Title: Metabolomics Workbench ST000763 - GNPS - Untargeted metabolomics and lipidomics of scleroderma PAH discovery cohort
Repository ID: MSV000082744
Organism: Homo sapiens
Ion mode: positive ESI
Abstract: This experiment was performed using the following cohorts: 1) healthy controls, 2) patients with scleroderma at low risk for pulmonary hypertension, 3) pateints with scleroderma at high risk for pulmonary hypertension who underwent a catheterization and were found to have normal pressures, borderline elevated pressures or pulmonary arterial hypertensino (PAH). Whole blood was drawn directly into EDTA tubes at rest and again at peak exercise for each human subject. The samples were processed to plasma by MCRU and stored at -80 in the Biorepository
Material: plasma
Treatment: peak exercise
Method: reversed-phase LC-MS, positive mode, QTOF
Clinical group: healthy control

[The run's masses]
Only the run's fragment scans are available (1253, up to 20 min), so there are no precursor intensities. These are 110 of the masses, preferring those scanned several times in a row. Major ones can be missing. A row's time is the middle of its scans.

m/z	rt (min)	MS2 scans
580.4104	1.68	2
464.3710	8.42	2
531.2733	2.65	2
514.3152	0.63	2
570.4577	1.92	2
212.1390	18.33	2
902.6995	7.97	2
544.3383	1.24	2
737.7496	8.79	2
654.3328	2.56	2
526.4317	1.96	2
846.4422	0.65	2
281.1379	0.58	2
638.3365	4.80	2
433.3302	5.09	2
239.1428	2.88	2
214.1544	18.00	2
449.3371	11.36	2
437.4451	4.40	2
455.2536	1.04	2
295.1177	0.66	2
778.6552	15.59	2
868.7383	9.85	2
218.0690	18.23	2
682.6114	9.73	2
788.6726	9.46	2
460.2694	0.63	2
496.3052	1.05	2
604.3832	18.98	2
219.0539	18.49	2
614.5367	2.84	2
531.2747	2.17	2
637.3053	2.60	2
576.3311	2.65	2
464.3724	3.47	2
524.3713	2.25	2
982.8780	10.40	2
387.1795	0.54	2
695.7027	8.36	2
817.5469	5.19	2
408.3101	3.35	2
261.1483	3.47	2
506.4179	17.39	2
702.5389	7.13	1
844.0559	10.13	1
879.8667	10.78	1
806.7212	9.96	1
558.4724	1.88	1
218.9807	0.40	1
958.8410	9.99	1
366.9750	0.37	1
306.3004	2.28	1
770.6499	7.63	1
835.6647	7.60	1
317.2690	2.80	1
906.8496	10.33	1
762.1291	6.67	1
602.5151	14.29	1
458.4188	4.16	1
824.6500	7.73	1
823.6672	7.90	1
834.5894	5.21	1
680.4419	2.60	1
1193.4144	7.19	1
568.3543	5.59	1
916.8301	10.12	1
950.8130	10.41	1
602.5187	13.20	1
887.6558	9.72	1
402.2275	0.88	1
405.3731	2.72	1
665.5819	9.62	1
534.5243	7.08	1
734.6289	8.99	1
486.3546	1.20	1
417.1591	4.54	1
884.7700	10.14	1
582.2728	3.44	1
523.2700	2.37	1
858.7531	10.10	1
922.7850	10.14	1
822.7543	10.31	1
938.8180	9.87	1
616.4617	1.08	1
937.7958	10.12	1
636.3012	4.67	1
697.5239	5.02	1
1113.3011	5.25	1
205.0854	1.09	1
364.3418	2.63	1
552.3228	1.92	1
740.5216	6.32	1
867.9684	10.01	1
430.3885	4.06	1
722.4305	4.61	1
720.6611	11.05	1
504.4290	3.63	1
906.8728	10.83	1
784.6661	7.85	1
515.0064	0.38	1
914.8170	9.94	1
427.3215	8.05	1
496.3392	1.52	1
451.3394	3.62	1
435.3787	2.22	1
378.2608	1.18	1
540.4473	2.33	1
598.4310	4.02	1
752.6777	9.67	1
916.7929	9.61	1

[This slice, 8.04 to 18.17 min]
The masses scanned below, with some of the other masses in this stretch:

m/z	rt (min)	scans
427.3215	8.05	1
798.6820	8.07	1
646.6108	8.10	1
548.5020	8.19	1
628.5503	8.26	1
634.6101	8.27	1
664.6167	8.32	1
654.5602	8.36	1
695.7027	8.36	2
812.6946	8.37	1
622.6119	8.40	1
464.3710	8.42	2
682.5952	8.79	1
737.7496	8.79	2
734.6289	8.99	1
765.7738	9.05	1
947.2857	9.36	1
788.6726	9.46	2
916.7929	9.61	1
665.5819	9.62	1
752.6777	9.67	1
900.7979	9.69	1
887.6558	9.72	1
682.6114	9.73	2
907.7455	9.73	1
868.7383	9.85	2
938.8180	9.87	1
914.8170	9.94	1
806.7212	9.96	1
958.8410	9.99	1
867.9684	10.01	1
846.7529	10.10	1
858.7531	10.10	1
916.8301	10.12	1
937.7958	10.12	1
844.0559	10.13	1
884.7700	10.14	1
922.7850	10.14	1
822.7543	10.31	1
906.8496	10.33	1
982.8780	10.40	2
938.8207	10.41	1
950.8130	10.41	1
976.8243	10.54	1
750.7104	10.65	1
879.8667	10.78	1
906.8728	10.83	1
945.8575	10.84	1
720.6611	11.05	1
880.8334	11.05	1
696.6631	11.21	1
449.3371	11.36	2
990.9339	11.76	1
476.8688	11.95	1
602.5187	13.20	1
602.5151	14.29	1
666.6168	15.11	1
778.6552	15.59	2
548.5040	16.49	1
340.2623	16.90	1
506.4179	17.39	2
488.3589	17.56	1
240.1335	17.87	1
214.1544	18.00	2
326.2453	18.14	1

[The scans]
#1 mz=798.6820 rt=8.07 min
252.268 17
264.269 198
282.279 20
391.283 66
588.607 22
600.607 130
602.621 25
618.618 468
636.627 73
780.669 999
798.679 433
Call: Ion C47H92NO8+, likely [M+H]+ of C47H91NO8; structure open.
Peaks: 798.679 precursor; 780.669 C47H90NO7+ (loss of H2O); 618.618 C41H80NO2+; 600.607 C41H78NO+; 391.283 C24H39O4+; 264.269 C18H34N+

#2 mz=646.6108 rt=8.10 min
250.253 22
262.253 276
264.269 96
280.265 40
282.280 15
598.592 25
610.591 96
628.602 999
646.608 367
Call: Ion C42H80NO3+, likely [M+H]+ of C42H79NO3; structure open. Class: Sphingolipids.
Peaks: 646.608 precursor; 628.602 C42H78NO2+ (loss of H2O); 610.591 C42H76NO+ (loss of 2 H2O); 280.265 C18H34NO+; 264.269 C18H34N+; 262.253 C18H32N+

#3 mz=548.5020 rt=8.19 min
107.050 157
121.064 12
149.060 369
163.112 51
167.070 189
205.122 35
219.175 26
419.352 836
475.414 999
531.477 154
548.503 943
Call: Composition C35H66NO3+; not identified further.
Peaks: 548.503 precursor; 531.477 C35H63O3+ (loss of NH3); 475.414 C31H55O3+ (loss of C4H11N); 419.352 C27H47O3+; 167.070 C9H11O3+; 163.112 C11H15O+; 149.060 C9H9O2+; 107.050 C7H7O+

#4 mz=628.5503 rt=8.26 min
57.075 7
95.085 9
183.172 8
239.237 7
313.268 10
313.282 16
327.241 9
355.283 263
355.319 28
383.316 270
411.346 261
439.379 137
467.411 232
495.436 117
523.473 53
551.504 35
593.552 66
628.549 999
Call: [M+NH4]+ of TG 34:0, C37H70O6 (rule-based lipid annotation).
Peaks: 628.549 precursor; 551.504 C35H67O4+ (loss of C2H7NO2); 523.473 C33H63O4+; 467.411 C29H55O4+; 439.379 C27H51O4+; 411.346 C25H47O4+; 383.316 C23H43O4+; 355.283 C21H39O4+

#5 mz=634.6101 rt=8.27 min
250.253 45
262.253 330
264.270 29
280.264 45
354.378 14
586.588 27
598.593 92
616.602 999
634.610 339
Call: Ion C41H80NO3+, likely [M+H]+ of C41H79NO3; structure open.
Peaks: 634.610 precursor; 616.602 C41H78NO2+ (loss of H2O); 598.593 C41H76NO+ (loss of 2 H2O); 280.264 C18H34NO+; 262.253 C18H32N+; 250.253 C17H32N+

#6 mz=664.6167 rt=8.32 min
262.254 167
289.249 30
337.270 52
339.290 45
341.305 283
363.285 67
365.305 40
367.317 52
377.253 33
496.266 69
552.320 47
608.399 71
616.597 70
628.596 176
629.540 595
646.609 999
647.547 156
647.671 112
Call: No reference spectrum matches. No formula scored well. Neutral losses: H2O to 646.609, 2 H2O to 628.596.

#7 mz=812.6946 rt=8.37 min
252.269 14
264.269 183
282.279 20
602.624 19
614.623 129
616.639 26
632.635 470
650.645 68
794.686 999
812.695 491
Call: Ion C48H94NO8+, likely [M+H]+ of C48H93NO8; structure open.
Peaks: 812.695 precursor; 794.686 C48H92NO7+ (loss of H2O); 650.645 C42H84NO3+; 632.635 C42H82NO2+; 614.623 C42H80NO+; 264.269 C18H34N+

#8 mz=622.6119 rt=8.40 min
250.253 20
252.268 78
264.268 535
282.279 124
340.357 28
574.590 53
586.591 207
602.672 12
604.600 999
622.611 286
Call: Fragments are those of a ceramide. Mass fits Cer 18:1;O2/22:0, C40H79NO3, as [M+H]+.
Peaks: 622.611 precursor; 586.591 C40H76NO+ (loss of 2 H2O); 574.590 C39H76NO+ (loss of CH4O2); 282.279 C18H36NO+; 264.268 C18H34N+; 252.268 C17H34N+

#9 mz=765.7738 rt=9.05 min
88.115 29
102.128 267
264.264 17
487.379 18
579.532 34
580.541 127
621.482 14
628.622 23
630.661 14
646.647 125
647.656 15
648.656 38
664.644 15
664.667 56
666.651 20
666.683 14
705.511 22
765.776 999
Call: Tentatively the lipid Cer 49:2;O2 (C49H95NO3, [M+NH4]+). What was isolated is the M+2 isotope of that ion.

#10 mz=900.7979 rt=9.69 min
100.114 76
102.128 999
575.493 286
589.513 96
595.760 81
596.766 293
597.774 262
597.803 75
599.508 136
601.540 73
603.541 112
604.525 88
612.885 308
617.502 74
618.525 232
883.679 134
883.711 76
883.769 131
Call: Ion formula probably C57H106NO6+.
Peaks: 618.525 C39H70O5+•; 601.540 C36H73O6+; 575.493 C36H65NO4+•

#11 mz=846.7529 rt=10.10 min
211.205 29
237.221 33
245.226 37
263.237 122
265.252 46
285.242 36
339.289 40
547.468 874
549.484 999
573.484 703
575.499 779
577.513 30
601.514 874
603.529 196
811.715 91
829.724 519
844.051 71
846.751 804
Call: Composition C53H100NO6+; not identified further. This scan alone may not settle the call.

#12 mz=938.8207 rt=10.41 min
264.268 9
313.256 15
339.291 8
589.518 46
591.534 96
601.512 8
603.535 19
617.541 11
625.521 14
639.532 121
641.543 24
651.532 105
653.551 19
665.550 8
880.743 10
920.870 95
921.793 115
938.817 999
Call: Level 3: TG 57:6 | C60H104O6 | [M+NH4]+.
Peaks: 938.817 precursor; 921.793 C60H105O6+ (loss of NH3); 880.743 C56H98NO6+ (loss of C4H10); 665.550 C44H73O4+; 653.551 C43H73O4+; 625.521 C41H69O4+; 603.535 C39H71O4+; 591.534 C38H71O4+; 589.518 C38H69O4+; 339.291 C21H39O3+; 264.268 C18H34N+

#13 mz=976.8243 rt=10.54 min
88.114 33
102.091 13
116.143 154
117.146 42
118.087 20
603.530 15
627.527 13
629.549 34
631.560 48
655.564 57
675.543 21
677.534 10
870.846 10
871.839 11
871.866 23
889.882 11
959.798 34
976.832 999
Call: Ion formula probably C63H110NO6+.
Peaks: 976.832 precursor; 870.846 C61H108NO+; 675.543 C41H73NO6+•; 655.564 C43H75O4+; 629.549 C41H73O4+

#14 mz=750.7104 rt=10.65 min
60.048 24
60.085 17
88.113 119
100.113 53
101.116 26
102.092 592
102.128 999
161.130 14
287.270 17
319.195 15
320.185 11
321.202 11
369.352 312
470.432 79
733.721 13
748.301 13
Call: Composition C51H92NO2+; not identified further.
Peaks: 369.352 C27H45+

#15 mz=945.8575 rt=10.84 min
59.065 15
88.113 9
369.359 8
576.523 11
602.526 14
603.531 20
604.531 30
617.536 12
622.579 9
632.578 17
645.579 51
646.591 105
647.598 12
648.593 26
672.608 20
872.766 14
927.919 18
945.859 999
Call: Composition C59H113N2O6+; not identified further. Another ion of the same compound would help confirm this.
Peaks: 945.859 precursor; 672.608 C44H80O4+•; 646.591 C42H78O4+•; 645.579 C37H77N2O6+; 632.578 C41H76O4+•; 622.579 C39H76NO4+; 617.536 C39H71NO4+•; 604.531 C38H70NO4+; 603.531 C34H71N2O6+; 88.113 C5H14N+

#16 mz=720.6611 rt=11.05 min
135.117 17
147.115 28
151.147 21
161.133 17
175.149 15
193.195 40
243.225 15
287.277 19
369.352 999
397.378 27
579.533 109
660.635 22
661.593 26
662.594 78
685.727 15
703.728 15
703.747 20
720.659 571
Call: Lipid: CE 22:3 (C49H82O2, [M+NH4]+).
Peaks: 720.659 precursor; 369.352 C27H45+

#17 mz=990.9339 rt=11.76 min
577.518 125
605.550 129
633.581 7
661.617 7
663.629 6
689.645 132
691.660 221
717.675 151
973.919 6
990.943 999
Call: Ion formula probably C63H124NO6+.
Peaks: 990.943 precursor; 717.675 C47H89O4+; 691.660 C45H87O4+; 689.645 C45H85O4+; 605.550 C39H73O4+; 577.518 C37H69O4+

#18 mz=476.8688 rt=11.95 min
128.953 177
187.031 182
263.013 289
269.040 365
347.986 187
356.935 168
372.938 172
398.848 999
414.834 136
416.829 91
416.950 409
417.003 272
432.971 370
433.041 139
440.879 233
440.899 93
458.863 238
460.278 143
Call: Reads as inorganic or metal-containing ion.

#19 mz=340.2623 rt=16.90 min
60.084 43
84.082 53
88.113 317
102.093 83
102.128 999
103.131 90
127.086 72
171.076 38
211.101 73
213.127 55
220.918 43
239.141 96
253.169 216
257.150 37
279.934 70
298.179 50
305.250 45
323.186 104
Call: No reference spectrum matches. Tentative formulas, best first: C23H34NO+ 0.41. Low-mass fragments fit 102.128 C6H16N+, 88.113 C5H14N+, 84.082 C5H10N+.

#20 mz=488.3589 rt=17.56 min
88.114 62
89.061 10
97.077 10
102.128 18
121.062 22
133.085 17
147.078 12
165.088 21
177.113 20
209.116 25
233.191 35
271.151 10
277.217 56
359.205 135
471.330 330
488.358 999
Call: [M+NH4]+ of C26H46O7; a weak lead is CC(C)(C)CC(C)(C)c1ccc(OCCOCCOCCOCCOCCOCCO)cc1 or something close to it.
Chance of each structure for C26H46O7 [M+NH4]+: CC(C)(C)CC(C)(C)c1ccc(OCCOCCOCCOCCOCCOCCO)cc1 0.45; none of these 0.55
Peaks: 488.358 precursor; 471.330 C26H47O7+ (loss of NH3); 359.205 C18H31O7+; 233.191 C16H25O+

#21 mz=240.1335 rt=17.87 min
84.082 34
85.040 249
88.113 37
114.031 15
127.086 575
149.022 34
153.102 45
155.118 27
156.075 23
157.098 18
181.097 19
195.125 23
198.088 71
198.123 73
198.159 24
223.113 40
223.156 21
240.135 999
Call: Ion formula probably C11H18N3O3+.
Peaks: 240.135 precursor; 198.123 C9H16N3O2+ (loss of C2H2O); 198.088 C8H12N3O3+ (loss of C3H6); 155.118 C8H15N2O+ (loss of C3H3NO2); 153.102 C8H13N2O+ (loss of C3H5NO2); 127.086 C6H11N2O+; 88.113 C5H14N+; 85.040 C3H5N2O+

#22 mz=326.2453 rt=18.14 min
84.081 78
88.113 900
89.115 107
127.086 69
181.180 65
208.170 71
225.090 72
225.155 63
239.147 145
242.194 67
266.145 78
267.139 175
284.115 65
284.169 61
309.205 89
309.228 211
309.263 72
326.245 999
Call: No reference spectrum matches. No formula scored well. Low-mass fragments fit 88.113 C5H14N+, 84.081 C5H10N+.

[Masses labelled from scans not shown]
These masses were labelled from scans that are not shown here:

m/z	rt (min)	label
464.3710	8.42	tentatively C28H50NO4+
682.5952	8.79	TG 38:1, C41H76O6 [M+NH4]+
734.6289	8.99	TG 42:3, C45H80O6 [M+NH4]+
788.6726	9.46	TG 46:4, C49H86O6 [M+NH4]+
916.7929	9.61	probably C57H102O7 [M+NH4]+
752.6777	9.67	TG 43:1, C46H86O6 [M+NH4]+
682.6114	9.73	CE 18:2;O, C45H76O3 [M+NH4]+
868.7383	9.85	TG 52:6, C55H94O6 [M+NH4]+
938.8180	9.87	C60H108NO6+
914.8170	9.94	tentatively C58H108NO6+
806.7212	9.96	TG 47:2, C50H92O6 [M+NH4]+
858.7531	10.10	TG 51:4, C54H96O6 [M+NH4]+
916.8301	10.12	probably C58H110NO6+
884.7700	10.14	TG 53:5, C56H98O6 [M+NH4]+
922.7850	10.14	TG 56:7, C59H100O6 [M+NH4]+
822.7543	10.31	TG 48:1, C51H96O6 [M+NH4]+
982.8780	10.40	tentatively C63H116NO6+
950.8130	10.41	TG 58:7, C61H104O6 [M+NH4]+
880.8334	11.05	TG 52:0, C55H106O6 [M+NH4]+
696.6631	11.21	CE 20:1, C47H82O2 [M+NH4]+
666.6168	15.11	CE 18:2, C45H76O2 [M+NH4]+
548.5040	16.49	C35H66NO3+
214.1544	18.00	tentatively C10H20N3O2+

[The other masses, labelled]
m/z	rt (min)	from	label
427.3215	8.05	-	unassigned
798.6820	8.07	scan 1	probably C47H91NO8 [M+H]+
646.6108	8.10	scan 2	probably C42H79NO3 [M+H]+
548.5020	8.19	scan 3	C35H66NO3+
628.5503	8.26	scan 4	TG 34:0, C37H70O6 [M+NH4]+
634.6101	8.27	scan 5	probably C41H79NO3 [M+H]+
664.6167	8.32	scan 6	unassigned
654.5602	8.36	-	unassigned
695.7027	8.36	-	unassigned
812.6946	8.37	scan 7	probably C48H93NO8 [M+H]+
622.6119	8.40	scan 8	Cer 18:1;O2/22:0, C40H79NO3 [M+H]+
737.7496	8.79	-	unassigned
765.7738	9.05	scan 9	perhaps an isotope peak of C49H99N2O3+
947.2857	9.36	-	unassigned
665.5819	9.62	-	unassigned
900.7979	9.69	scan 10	tentatively C57H106NO6+
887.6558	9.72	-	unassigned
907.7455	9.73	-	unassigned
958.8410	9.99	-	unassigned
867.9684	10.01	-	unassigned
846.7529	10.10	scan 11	probably C53H100NO6+
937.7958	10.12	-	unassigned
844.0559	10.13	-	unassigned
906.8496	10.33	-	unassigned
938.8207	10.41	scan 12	TG 57:6, C60H104O6 [M+NH4]+
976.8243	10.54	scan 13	tentatively C63H110NO6+
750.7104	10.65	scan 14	C51H92NO2+
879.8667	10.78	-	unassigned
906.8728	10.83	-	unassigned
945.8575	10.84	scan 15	probably C59H113N2O6+
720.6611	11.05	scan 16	CE 22:3, C49H82O2 [M+NH4]+
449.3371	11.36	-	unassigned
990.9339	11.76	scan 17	tentatively C63H124NO6+
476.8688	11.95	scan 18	probably an inorganic or metal-containing ion
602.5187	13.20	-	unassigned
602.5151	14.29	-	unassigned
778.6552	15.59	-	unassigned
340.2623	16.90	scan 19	unassigned
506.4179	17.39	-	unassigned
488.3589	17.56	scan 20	tentatively CC(C)(C)CC(C)(C)c1ccc(OCCOCCOCCOCCOCCOCCO)cc1 or an isomer, C26H46O7 [M+NH4]+, usually a lab contaminant
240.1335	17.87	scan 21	tentatively C11H18N3O3+
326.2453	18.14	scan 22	unassigned